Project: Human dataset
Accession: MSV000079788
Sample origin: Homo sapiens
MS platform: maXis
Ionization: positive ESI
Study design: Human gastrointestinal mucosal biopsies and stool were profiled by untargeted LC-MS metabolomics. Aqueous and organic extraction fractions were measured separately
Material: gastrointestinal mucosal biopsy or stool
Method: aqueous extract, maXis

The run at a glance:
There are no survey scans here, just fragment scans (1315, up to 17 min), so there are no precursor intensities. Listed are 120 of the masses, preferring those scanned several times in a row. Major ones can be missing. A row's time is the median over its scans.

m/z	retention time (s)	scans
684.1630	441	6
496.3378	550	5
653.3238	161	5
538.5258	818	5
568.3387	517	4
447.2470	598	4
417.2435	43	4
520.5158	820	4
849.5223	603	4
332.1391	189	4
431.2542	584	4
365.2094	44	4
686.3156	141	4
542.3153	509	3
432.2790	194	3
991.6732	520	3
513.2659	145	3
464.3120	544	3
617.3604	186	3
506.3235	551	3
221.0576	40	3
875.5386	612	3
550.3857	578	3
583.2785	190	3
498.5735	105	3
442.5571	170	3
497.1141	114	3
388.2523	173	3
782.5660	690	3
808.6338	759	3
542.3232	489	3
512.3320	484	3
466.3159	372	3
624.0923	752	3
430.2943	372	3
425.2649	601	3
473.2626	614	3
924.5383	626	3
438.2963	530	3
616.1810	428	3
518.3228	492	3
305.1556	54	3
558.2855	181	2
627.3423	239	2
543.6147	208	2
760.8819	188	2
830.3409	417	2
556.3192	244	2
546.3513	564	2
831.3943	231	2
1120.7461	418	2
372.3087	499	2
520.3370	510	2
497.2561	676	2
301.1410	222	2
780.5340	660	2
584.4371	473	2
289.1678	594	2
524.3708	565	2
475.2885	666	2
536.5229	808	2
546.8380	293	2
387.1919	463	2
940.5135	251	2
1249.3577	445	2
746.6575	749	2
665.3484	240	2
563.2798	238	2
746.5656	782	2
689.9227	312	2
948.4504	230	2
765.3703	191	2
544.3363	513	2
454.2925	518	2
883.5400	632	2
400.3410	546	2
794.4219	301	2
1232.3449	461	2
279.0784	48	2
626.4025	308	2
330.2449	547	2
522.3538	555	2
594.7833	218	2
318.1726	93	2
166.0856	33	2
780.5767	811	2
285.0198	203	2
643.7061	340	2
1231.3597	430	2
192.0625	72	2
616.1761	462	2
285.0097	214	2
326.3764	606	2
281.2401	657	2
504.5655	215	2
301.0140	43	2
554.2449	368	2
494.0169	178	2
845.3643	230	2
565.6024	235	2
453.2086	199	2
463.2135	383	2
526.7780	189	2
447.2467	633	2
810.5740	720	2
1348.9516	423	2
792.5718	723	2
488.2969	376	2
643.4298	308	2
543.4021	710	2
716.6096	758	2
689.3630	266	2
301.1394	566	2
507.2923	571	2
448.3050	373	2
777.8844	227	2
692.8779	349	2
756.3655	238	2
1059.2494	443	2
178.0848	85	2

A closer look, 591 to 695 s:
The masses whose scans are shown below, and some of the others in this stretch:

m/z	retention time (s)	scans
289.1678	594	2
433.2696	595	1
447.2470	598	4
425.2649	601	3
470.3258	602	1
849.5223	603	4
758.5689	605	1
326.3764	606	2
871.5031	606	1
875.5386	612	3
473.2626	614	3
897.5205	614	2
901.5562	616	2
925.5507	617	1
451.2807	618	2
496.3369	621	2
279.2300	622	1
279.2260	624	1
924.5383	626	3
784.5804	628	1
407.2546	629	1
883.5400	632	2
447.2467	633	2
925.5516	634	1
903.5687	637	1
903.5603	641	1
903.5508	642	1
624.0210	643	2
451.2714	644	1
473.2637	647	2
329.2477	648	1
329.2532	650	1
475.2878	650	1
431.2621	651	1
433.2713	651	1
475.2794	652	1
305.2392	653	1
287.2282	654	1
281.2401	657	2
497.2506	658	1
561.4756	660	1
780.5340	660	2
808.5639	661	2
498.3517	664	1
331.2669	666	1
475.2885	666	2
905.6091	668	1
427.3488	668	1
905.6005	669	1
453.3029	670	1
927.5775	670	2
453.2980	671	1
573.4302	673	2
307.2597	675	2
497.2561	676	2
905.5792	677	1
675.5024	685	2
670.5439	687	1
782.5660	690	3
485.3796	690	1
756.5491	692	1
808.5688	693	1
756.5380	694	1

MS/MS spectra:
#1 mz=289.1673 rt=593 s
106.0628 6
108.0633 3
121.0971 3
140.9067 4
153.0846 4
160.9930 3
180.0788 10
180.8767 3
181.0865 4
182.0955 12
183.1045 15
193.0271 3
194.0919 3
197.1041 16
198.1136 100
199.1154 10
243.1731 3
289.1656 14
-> [M+H]+ of C20H20N2; best candidate, uncertain: DTPD, Cc1ccccc1Nc1ccc(Nc2ccccc2C)cc1. (p = 0.64). Likely class: Benzene and substituted derivatives.
Structure candidates for C20H20N2 [M+H]+, most likely first:
  DTPD, Cc1ccccc1Nc1ccc(Nc2ccccc2C)cc1: 64%
  1-N,4-N-bis(4-methylphenyl)benzene-1,4-diamine, Cc1ccc(Nc2ccc(Nc3ccc(C)cc3)cc2)cc1: 8%
  1-N,4-N-bis(3-methylphenyl)benzene-1,4-diamine, Cc1cccc(Nc2ccc(Nc3cccc(C)c3)cc2)c1: 3%
  none of these: 25%
Peak assignments:
  m/z 289.1656 C20H21N2+ (precursor)
  m/z 197.1041 C13H13N2+
  m/z 182.0955 C13H12N+
  m/z 180.0788 C13H10N+
  m/z 106.0628 C7H8N+

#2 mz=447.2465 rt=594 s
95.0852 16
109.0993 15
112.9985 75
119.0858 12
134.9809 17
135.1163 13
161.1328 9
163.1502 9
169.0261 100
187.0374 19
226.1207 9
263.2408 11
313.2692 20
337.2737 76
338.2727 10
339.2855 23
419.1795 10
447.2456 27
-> Tentatively CCCCCCCCCCCCCCCC(=O)OCC(O)COP(=O)(O)OC or a related isomer (C20H41O7P, [M+Na]+). (p = 0.52).
Peak assignments:
  m/z 447.2456 C20H41NaO7P+ (precursor)
  m/z 339.2855 C19H40NaO3+
  m/z 313.2692 C19H37O3+
  m/z 161.1328 C12H17+
  m/z 135.1163 C10H15+
  m/z 134.9809 CH5NaO4P+
  m/z 119.0858 C9H11+
  m/z 95.0852 C7H11+

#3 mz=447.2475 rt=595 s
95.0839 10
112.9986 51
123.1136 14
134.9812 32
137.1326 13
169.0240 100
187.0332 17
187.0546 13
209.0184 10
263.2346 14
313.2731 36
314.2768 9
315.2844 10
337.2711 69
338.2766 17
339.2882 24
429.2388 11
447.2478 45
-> Tentatively CCCCCCCCCCCCCCCC(=O)OCC(O)COP(=O)(O)OC or a related isomer (C20H41O7P, [M+Na]+). (p = 0.53).
Peak assignments:
  m/z 447.2478 C20H41NaO7P+ (precursor)
  m/z 429.2388 C20H39NaO6P+
  m/z 339.2882 C19H40NaO3+
  m/z 337.2711 C19H38NaO3+
  m/z 315.2844 C19H39O3+
  m/z 313.2731 C19H37O3+
  m/z 137.1326 C10H17+
  m/z 134.9812 CH5NaO4P+

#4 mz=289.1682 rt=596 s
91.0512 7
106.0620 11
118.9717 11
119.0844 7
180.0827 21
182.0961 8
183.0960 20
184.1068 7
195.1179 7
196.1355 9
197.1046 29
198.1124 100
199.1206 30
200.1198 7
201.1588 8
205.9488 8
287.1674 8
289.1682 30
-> Tentatively DTPD, Cc1ccccc1Nc1ccc(Nc2ccccc2C)cc1 or a related isomer (C20H20N2, [M+H]+). (p = 0.59).
Structure candidates for C20H20N2 [M+H]+, most likely first:
  DTPD, Cc1ccccc1Nc1ccc(Nc2ccccc2C)cc1: 46%
  1-N,2-N-bis(2-methylphenyl)benzene-1,2-diamine, Cc1ccccc1Nc1ccccc1Nc1ccccc1C: 4%
  Cc1ccc(Nc2ccc(Nc3ccccc3C)cc2)cc1: 4%
  none of these: 46%
Peak assignments:
  m/z 289.1682 C20H21N2+ (precursor)
  m/z 199.1206 C13H15N2+
  m/z 197.1046 C13H13N2+
  m/z 195.1179 C15H15+
  m/z 182.0961 C13H12N+
  m/z 119.0844 C9H11+

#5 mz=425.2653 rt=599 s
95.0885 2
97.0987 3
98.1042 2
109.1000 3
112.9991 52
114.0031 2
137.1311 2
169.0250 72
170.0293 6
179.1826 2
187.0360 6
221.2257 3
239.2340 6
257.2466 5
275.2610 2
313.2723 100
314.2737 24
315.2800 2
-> Elutes with scan 2, and the two masses fit one molecule, C20H41O7P, as [M+Na]+ there and [M+H]+ here. Tentatively CCCCCCCCCCCCCCCC(=O)OCC(O)COP(=O)(O)OC or a related isomer (C20H41O7P, [M+H]+). (p = 0.61). Likely class: Glycerophospholipids.
Peak assignments:
  m/z 313.2723 C19H37O3+
  m/z 257.2466 C16H33O2+
  m/z 239.2340 C16H31O+
  m/z 169.0250 C4H10O5P+
  m/z 112.9991 CH6O4P+

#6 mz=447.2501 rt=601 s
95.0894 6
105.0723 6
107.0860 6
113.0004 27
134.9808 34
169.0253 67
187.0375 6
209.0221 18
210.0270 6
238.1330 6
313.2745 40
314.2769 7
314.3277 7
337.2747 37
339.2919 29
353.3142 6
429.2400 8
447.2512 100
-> Ion formula probably C20H41NaO7P+. This spectrum alone may not be enough to confirm it. (p = 0.55).
Structure candidates for C20H41O7P [M+Na]+, most likely first:
  CCCCCCCCCCCCCCCC(=O)OCC(O)COP(=O)(O)OC: 28%
  none of these: 72%
Peak assignments:
  m/z 447.2512 C20H41NaO7P+ (precursor)
  m/z 429.2400 C20H39NaO6P+
  m/z 313.2745 C19H37O3+
  m/z 134.9808 CH5NaO4P+
  m/z 107.0860 C8H11+

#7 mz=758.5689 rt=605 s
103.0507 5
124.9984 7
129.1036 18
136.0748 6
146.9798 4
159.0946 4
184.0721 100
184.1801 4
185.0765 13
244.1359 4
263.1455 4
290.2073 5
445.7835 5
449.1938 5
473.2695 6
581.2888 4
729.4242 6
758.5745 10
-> Ion C42H81NO8P+, likely [M+H]+ of C42H80NO8P; structure open. (p = 0.83). Likely class: Glycerophospholipids.
Peak assignments:
  m/z 758.5745 C42H81NO8P+ (precursor)
  m/z 473.2695 C24H42O7P+
  m/z 184.0721 C5H15NO4P+
  m/z 136.0748 C8H10NO+
  m/z 124.9984 C2H6O4P+

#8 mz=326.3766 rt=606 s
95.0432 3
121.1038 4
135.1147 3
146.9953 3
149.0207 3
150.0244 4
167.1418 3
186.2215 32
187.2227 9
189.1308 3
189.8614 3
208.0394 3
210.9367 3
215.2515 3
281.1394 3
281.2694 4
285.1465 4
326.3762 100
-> Tentatively Didecyl-dimethylammonium, CCCCCCCCCC[N+](C)(C)CCCCCCCCCC or a related isomer (C22H48N, [M]+).

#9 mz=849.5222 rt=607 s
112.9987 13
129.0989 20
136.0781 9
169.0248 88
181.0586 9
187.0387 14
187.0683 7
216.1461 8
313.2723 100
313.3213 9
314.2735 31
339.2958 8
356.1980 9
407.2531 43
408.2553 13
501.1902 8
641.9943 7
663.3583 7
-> Ion formula probably C40H83O14P2+. Another ion of the same compound would help confirm this. (p = 0.66).
Peak assignments:
  m/z 663.3583 C29H61O12P2+
  m/z 313.2723 C19H37O3+
  m/z 187.0387 C11H7O3+
  m/z 169.0248 C4H10O5P+
  m/z 112.9987 CH6O4P+

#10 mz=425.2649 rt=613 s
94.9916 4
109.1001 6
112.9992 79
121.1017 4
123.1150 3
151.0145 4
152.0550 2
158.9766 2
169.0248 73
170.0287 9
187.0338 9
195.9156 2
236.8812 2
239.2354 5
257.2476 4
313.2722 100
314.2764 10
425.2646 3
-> This mass peaks at the same time as that of scan 2, and together they fit one molecule, C20H41O7P, as [M+Na]+ there and [M+H]+ here. Tentatively CCCCCCCCCCCCCCCC(=O)OCC(O)COP(=O)(O)OC or a related isomer (C20H41O7P, [M+H]+). (p = 0.60). Likely class: Glycerophospholipids.
Peak assignments:
  m/z 425.2646 C20H42O7P+ (precursor)
  m/z 313.2722 C19H37O3+
  m/z 239.2354 C16H31O+
  m/z 187.0338 C4H12O6P+
  m/z 169.0248 C4H10O5P+
  m/z 112.9992 CH6O4P+
  m/z 109.1001 C8H13+

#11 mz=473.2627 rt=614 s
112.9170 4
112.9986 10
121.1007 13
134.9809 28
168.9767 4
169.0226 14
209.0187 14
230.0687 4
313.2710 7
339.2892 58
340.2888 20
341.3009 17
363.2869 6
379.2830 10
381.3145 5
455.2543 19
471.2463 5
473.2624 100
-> Ion C22H43NaO7P+, likely [M+Na]+ of C22H43O7P; structure open. (p = 0.76). Likely class: Glycerophospholipids.
Structure candidates for C22H43O7P [M+Na]+, most likely first:
  CCCCCCCCC=CCCCCCCCC(=O)OCC(O)COP(=O)(O)OC: 49%
  CCCCCCCCC=CCCCCCCCC(=O)OC(CO)COP(=O)(O)OC: 4%
  none of these: 47%
Peak assignments:
  m/z 473.2624 C22H43NaO7P+ (precursor)
  m/z 455.2543 C22H41NaO6P+
  m/z 379.2830 C21H40NaO4+
  m/z 363.2869 C21H40NaO3+
  m/z 341.3009 C21H41O3+
  m/z 313.2710 C19H37O3+
  m/z 134.9809 CH5NaO4P+
  m/z 121.1007 C9H13+

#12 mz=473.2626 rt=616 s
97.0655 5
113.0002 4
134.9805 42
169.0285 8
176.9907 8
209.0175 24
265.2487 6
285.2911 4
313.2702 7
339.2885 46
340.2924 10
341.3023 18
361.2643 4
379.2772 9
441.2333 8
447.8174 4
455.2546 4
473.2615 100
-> Tentatively CCCCCCCCC=CCCCCCCCC(=O)OCC(O)COP(=O)(O)OC or a related isomer (C22H43O7P, [M+Na]+). (p = 0.50). Likely class: Glycerophospholipids.
Structure candidates for C22H43O7P [M+Na]+, most likely first:
  CCCCCCCCC=CCCCCCCCC(=O)OCC(O)COP(=O)(O)OC: 40%
  (2-methoxy-3-phosphonooxypropyl) (Z)-octadec-9-enoate, CCCCCCCCC=CCCCCCCCC(=O)OCC(COP(=O)(O)O)OC: 28%
  CCCCCCCCC=CCCCCCCCC(=O)OC(CO)COP(=O)(O)OC: 4%
  none of these: 28%
Peak assignments:
  m/z 473.2615 C22H43NaO7P+ (precursor)
  m/z 455.2546 C22H41NaO6P+
  m/z 441.2333 C21H39NaO6P+
  m/z 379.2772 C21H40NaO4+
  m/z 341.3023 C21H41O3+
  m/z 313.2702 C19H37O3+
  m/z 176.9907 C3H7NaO5P+
  m/z 134.9805 CH5NaO4P+
  m/z 97.0655 C6H9O+

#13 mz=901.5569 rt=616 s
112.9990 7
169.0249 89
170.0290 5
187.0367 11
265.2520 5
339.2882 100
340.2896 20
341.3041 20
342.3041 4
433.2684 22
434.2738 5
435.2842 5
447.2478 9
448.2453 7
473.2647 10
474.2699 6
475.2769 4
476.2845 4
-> Comes out with scan 12, and together they fit one molecule, C22H43O7P, as [M+Na]+ there and [2M+H]+ here. That would make the ion C44H87O14P2+.
Peak assignments:
  m/z 341.3041 C21H41O3+
  m/z 339.2882 C21H39O3+
  m/z 265.2520 C18H33O+
  m/z 169.0249 C4H10O5P+
  m/z 112.9990 CH6O4P+

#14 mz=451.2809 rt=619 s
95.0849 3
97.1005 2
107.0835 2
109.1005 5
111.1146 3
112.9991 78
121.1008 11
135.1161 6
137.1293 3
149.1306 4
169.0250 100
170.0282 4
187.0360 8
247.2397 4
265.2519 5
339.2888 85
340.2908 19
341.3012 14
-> Comes out with scan 12, and together they fit one molecule, C22H43O7P, as [M+Na]+ there and [M+H]+ here. Tentatively CCCCCCCCC=CCCCCCCCC(=O)OCC(O)COP(=O)(O)OC or a related isomer (C22H43O7P, [M+H]+). (p = 0.52). Likely class: Glycerophospholipids.
Peak assignments:
  m/z 341.3012 C21H41O3+
  m/z 339.2888 C21H39O3+
  m/z 265.2519 C18H33O+
  m/z 169.0250 C4H10O5P+
  m/z 149.1306 C11H17+
  m/z 135.1161 C10H15+
  m/z 121.1008 C9H13+
  m/z 112.9991 CH6O4P+
  m/z 109.1005 C8H13+

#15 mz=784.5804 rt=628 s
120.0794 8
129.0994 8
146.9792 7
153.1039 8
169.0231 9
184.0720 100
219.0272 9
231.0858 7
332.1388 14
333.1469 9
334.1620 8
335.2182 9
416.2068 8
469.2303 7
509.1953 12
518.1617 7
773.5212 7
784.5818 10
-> Ion C44H83NO8P+, likely [M+H]+ of C44H82NO8P; structure open. (p = 0.76).
Peak assignments:
  m/z 784.5818 C44H83NO8P+ (precursor)
  m/z 335.2182 C20H31O4+
  m/z 184.0720 C5H15NO4P+

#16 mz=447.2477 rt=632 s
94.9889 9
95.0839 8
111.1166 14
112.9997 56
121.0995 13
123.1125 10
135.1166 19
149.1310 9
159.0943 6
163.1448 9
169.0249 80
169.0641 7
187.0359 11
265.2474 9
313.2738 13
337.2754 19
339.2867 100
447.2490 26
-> Ion formula probably C20H41NaO7P+. This spectrum alone may not be enough to confirm it. (p = 0.63).
Structure candidates for C20H41O7P [M+Na]+, most likely first:
  CCCCCCCCCCCCCCCC(=O)OCC(O)COP(=O)(O)OC: 33%
  none of these: 67%
Peak assignments:
  m/z 447.2490 C20H41NaO7P+ (precursor)
  m/z 339.2867 C19H40NaO3+
  m/z 313.2738 C19H37O3+
  m/z 265.2474 C16H34NaO+
  m/z 169.0641 C12H9O+
  m/z 135.1166 C10H15+
  m/z 111.1166 C8H15+

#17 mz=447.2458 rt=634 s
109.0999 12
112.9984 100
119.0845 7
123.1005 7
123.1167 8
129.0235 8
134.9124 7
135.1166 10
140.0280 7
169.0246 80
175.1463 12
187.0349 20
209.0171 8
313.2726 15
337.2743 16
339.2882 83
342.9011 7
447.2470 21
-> By mass alone: 123.1167 C9H15+. No formula scored well. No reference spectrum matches.

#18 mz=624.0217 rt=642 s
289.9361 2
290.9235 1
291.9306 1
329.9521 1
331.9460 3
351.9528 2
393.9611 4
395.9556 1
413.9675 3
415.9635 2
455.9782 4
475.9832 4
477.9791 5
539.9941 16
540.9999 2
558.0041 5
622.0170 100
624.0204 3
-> Likely inorganic or metal-containing ion. A better scan would help confirm this. (p = 0.72)

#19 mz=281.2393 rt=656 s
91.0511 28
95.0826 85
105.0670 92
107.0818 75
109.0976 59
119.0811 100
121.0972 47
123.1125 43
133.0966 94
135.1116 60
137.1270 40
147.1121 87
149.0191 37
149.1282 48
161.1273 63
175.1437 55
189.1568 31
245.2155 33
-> Precursor loses 2 H2O to 245.2155. No formula scored well. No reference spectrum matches.

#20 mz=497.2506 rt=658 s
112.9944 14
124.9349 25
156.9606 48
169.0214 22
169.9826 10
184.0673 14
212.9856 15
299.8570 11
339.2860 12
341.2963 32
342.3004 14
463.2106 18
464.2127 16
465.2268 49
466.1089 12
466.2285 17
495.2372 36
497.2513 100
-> Precursor loses CH4O to 465.2268. No formula scored well. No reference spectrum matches.

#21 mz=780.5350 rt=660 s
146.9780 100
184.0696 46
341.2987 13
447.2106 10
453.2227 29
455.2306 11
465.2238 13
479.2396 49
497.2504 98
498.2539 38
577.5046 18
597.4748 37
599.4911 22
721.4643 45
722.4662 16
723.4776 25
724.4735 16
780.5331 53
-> Precursor loses C4H8 to 724.4735, C3H9N to 721.4643. No formula scored well. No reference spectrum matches.

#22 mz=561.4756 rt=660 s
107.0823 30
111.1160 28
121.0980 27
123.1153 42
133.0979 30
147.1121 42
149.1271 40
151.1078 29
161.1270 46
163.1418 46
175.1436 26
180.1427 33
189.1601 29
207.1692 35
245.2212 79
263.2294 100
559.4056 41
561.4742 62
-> By mass alone: 163.1418 C7H19N2O2+, 111.1160 C8H15+. No formula scored well. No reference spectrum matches.

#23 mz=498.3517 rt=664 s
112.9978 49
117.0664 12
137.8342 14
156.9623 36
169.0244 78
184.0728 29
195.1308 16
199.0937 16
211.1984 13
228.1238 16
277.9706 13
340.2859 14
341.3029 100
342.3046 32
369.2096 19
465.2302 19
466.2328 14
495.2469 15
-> Ion formula probably C24H53NO7P+. A better scan would help confirm this. (p = 0.72).
Peak assignments:
  m/z 341.3029 C21H41O3+
  m/z 228.1238 C11H18NO4+
  m/z 199.0937 C10H15O4+
  m/z 169.0244 C4H10O5P+
  m/z 112.9978 CH6O4P+

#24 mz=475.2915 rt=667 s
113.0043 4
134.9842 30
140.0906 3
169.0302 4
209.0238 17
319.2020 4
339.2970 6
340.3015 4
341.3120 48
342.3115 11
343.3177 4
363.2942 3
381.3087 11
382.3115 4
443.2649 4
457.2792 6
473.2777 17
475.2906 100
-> Ion formula probably C28H44O4P+. A better scan would help confirm this.

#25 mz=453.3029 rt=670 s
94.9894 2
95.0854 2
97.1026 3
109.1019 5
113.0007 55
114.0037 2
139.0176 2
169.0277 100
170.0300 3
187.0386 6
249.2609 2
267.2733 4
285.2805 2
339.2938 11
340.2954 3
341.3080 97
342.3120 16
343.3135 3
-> Ion C22H46O7P+, likely [M+H]+ of C22H45O7P; structure open.

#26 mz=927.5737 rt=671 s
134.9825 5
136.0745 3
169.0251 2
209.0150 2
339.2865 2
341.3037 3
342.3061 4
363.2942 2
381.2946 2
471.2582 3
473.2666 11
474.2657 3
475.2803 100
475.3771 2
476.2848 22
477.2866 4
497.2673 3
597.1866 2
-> Appears at about the same time as scan 25, and the two masses fit one molecule, C22H45O7P, as [M+H]+ there and [2M+Na]+ here. That would make the ion C44H90NaO14P2+.

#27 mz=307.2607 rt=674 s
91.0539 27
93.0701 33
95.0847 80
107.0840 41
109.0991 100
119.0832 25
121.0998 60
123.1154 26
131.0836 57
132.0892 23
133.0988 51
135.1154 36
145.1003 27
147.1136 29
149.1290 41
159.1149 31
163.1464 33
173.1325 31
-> Tentatively the lipid FA 20:3 (C20H34O2, [M+H]+). (p = 0.50).
Peak assignments:
  m/z 163.1464 C12H19+
  m/z 159.1149 C12H15+
  m/z 145.1003 C11H13+
  m/z 135.1154 C10H15+
  m/z 133.0988 C10H13+
  m/z 131.0836 C10H11+
  m/z 123.1154 C9H15+
  m/z 121.0998 C9H13+
  m/z 119.0832 C9H11+
  m/z 109.0991 C8H13+
  m/z 107.0840 C8H11+
  m/z 95.0847 C7H11+
  m/z 93.0701 C7H9+
  m/z 91.0539 C7H7+

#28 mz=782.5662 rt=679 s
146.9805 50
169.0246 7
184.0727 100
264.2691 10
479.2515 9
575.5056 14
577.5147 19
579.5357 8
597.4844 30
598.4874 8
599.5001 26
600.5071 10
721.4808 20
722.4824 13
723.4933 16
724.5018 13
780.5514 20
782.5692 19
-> Ion formula probably C42H82NNaO8P+. (p = 0.86). Likely class: Glycerophospholipids.
Peak assignments:
  m/z 782.5692 C42H82NNaO8P+ (precursor)
  m/z 723.4933 C39H73NaO8P+
  m/z 575.5056 C37H67O4+
  m/z 264.2691 C18H34N+
  m/z 146.9805 C2H5NaO4P+

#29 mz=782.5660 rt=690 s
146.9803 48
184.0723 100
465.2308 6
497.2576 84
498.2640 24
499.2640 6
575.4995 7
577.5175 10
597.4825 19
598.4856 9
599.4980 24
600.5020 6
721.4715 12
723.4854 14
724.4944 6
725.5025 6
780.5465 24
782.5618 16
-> Ion formula probably C42H82NNaO8P+. (p = 0.76). Likely class: Glycerophospholipids.
Peak assignments:
  m/z 782.5618 C42H82NNaO8P+ (precursor)
  m/z 725.5025 C39H75NaO8P+
  m/z 723.4854 C39H73NaO8P+
  m/z 497.2576 C24H43NaO7P+
  m/z 146.9803 C2H5NaO4P+

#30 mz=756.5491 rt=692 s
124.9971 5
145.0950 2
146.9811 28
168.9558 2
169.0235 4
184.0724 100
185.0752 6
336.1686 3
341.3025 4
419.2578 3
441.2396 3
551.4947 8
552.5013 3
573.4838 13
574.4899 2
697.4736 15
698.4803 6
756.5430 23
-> Tentatively the lipid PC 34:3 (C42H78NO8P, [M+H]+). A better scan would help confirm this. (p = 0.50).
Peak assignments:
  m/z 756.5430 C42H79NO8P+ (precursor)
  m/z 698.4803 C38H69NO8P+
  m/z 697.4736 C39H70O8P+
  m/z 573.4838 C37H65O4+
  m/z 184.0724 C5H15NO4P+

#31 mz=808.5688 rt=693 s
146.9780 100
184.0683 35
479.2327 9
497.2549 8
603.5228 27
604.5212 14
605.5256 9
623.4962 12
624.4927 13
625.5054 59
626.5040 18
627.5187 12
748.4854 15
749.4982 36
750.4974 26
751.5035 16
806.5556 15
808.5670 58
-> Ion C42H83NO11P+, likely [M+H]+ of C42H82NO11P; structure open. A better scan would help confirm this. (p = 0.74).
Structure candidates, most likely first:
  CCCCCCCCCCCCCCCC(=O)OCC(COP(=O)([O-])OCC[N+](C)(C)C)OC(=O)CCCCCCCC1OOC(CCCCCCCC)O1 as [M+H]+: 35%
  CCCCCCCCCCCCCCCC(=O)OCC(COP(=O)(O)OCC[N+](C)(C)C)OC(=O)CCCCCCCC1OOOC1CCCCCCCC as [M]+: 4%
  none of these: 61%
Peak assignments:
  m/z 808.5670 C42H83NO11P+ (precursor)
  m/z 751.5035 C39H76O11P+
  m/z 749.4982 C39H74O11P+
  m/z 604.5212 C38H70NO4+

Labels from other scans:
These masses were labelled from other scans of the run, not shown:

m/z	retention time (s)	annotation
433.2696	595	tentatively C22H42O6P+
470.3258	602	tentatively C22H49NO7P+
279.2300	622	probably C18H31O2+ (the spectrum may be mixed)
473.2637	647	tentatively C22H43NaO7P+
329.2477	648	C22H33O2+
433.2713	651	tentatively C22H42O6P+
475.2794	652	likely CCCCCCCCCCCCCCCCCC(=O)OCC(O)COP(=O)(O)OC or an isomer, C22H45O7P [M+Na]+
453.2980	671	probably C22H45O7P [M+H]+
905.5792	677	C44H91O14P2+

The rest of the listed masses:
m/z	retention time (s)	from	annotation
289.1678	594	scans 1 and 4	tentatively DTPD, C20H20N2 [M+H]+, usually a lab contaminant
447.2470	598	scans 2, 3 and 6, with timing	probably [M+Na]+ of the molecule that gives 425.2649 (tentatively CCCCCCCCCCCCCCCC(=O)OCC(O)COP(=O)(O)OC or an isomer)
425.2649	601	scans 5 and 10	tentatively CCCCCCCCCCCCCCCC(=O)OCC(O)COP(=O)(O)OC or an isomer, C20H41O7P [M+H]+
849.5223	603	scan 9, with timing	probably [2M+H]+ of the molecule that gives 425.2649 (tentatively CCCCCCCCCCCCCCCC(=O)OCC(O)COP(=O)(O)OC or an isomer)
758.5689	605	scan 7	probably C42H80NO8P [M+H]+
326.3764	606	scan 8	tentatively Didecyl-dimethylammonium or an isomer, C22H48N [M]+, usually a lab contaminant
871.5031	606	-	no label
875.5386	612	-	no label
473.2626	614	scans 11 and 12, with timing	probably [M+Na]+ of the molecule that gives 451.2807 (tentatively CCCCCCCCC=CCCCCCCCC(=O)OCC(O)COP(=O)(O)OC or an isomer)
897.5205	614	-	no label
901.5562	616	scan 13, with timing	probably [2M+H]+ of the molecule that gives 451.2807 (tentatively CCCCCCCCC=CCCCCCCCC(=O)OCC(O)COP(=O)(O)OC or an isomer)
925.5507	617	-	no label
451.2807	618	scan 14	tentatively CCCCCCCCC=CCCCCCCCC(=O)OCC(O)COP(=O)(O)OC or an isomer, C22H43O7P [M+H]+
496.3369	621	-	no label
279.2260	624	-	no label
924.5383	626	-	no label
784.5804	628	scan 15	probably C44H82NO8P [M+H]+
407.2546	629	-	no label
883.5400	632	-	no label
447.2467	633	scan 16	tentatively C20H41NaO7P+
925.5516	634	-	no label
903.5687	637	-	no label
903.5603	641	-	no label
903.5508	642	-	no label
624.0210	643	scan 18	probably an inorganic or metal-containing ion
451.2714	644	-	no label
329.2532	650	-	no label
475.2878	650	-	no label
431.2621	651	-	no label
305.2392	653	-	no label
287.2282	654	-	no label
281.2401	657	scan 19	no label
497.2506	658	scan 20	no label
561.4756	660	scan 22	no label
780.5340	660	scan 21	no label
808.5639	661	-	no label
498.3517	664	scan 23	tentatively C24H53NO7P+
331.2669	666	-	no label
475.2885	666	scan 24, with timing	tentatively C28H44O4P+, though it may just be [M+Na]+ of the molecule that gives 453.3029 (C22H45O7P)
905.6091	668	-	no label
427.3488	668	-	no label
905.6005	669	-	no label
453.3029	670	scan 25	probably C22H45O7P [M+H]+
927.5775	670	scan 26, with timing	probably [2M+Na]+ of the molecule that gives 453.3029 (C22H45O7P)
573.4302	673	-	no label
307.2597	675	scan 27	tentatively FA 20:3, C20H34O2 [M+H]+
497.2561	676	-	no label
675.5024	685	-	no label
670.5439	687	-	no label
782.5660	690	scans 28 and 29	tentatively C42H82NNaO8P+
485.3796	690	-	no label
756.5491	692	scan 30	tentatively PC 34:3, C42H78NO8P [M+H]+
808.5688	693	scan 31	probably C42H82NO11P [M+H]+
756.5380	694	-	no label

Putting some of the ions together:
- At 601 s, 3 masses probably come from one molecule, tentatively CCCCCCCCCCCCCCCC(=O)OCC(O)COP(=O)(O)OC or an isomer (C20H41O7P): 425.2649 [M+H]+, 447.2470 [M+Na]+ and 849.5223 [2M+H]+.
- At 618 s, 3 masses probably come from one molecule, tentatively CCCCCCCCC=CCCCCCCCC(=O)OCC(O)COP(=O)(O)OC or an isomer (C22H43O7P): 451.2807 [M+H]+, 473.2626 [M+Na]+ and 901.5562 [2M+H]+.
- At 670 s, 2 masses probably come from one molecule, C22H45O7P: 453.3029 [M+H]+ and 927.5775 [2M+Na]+.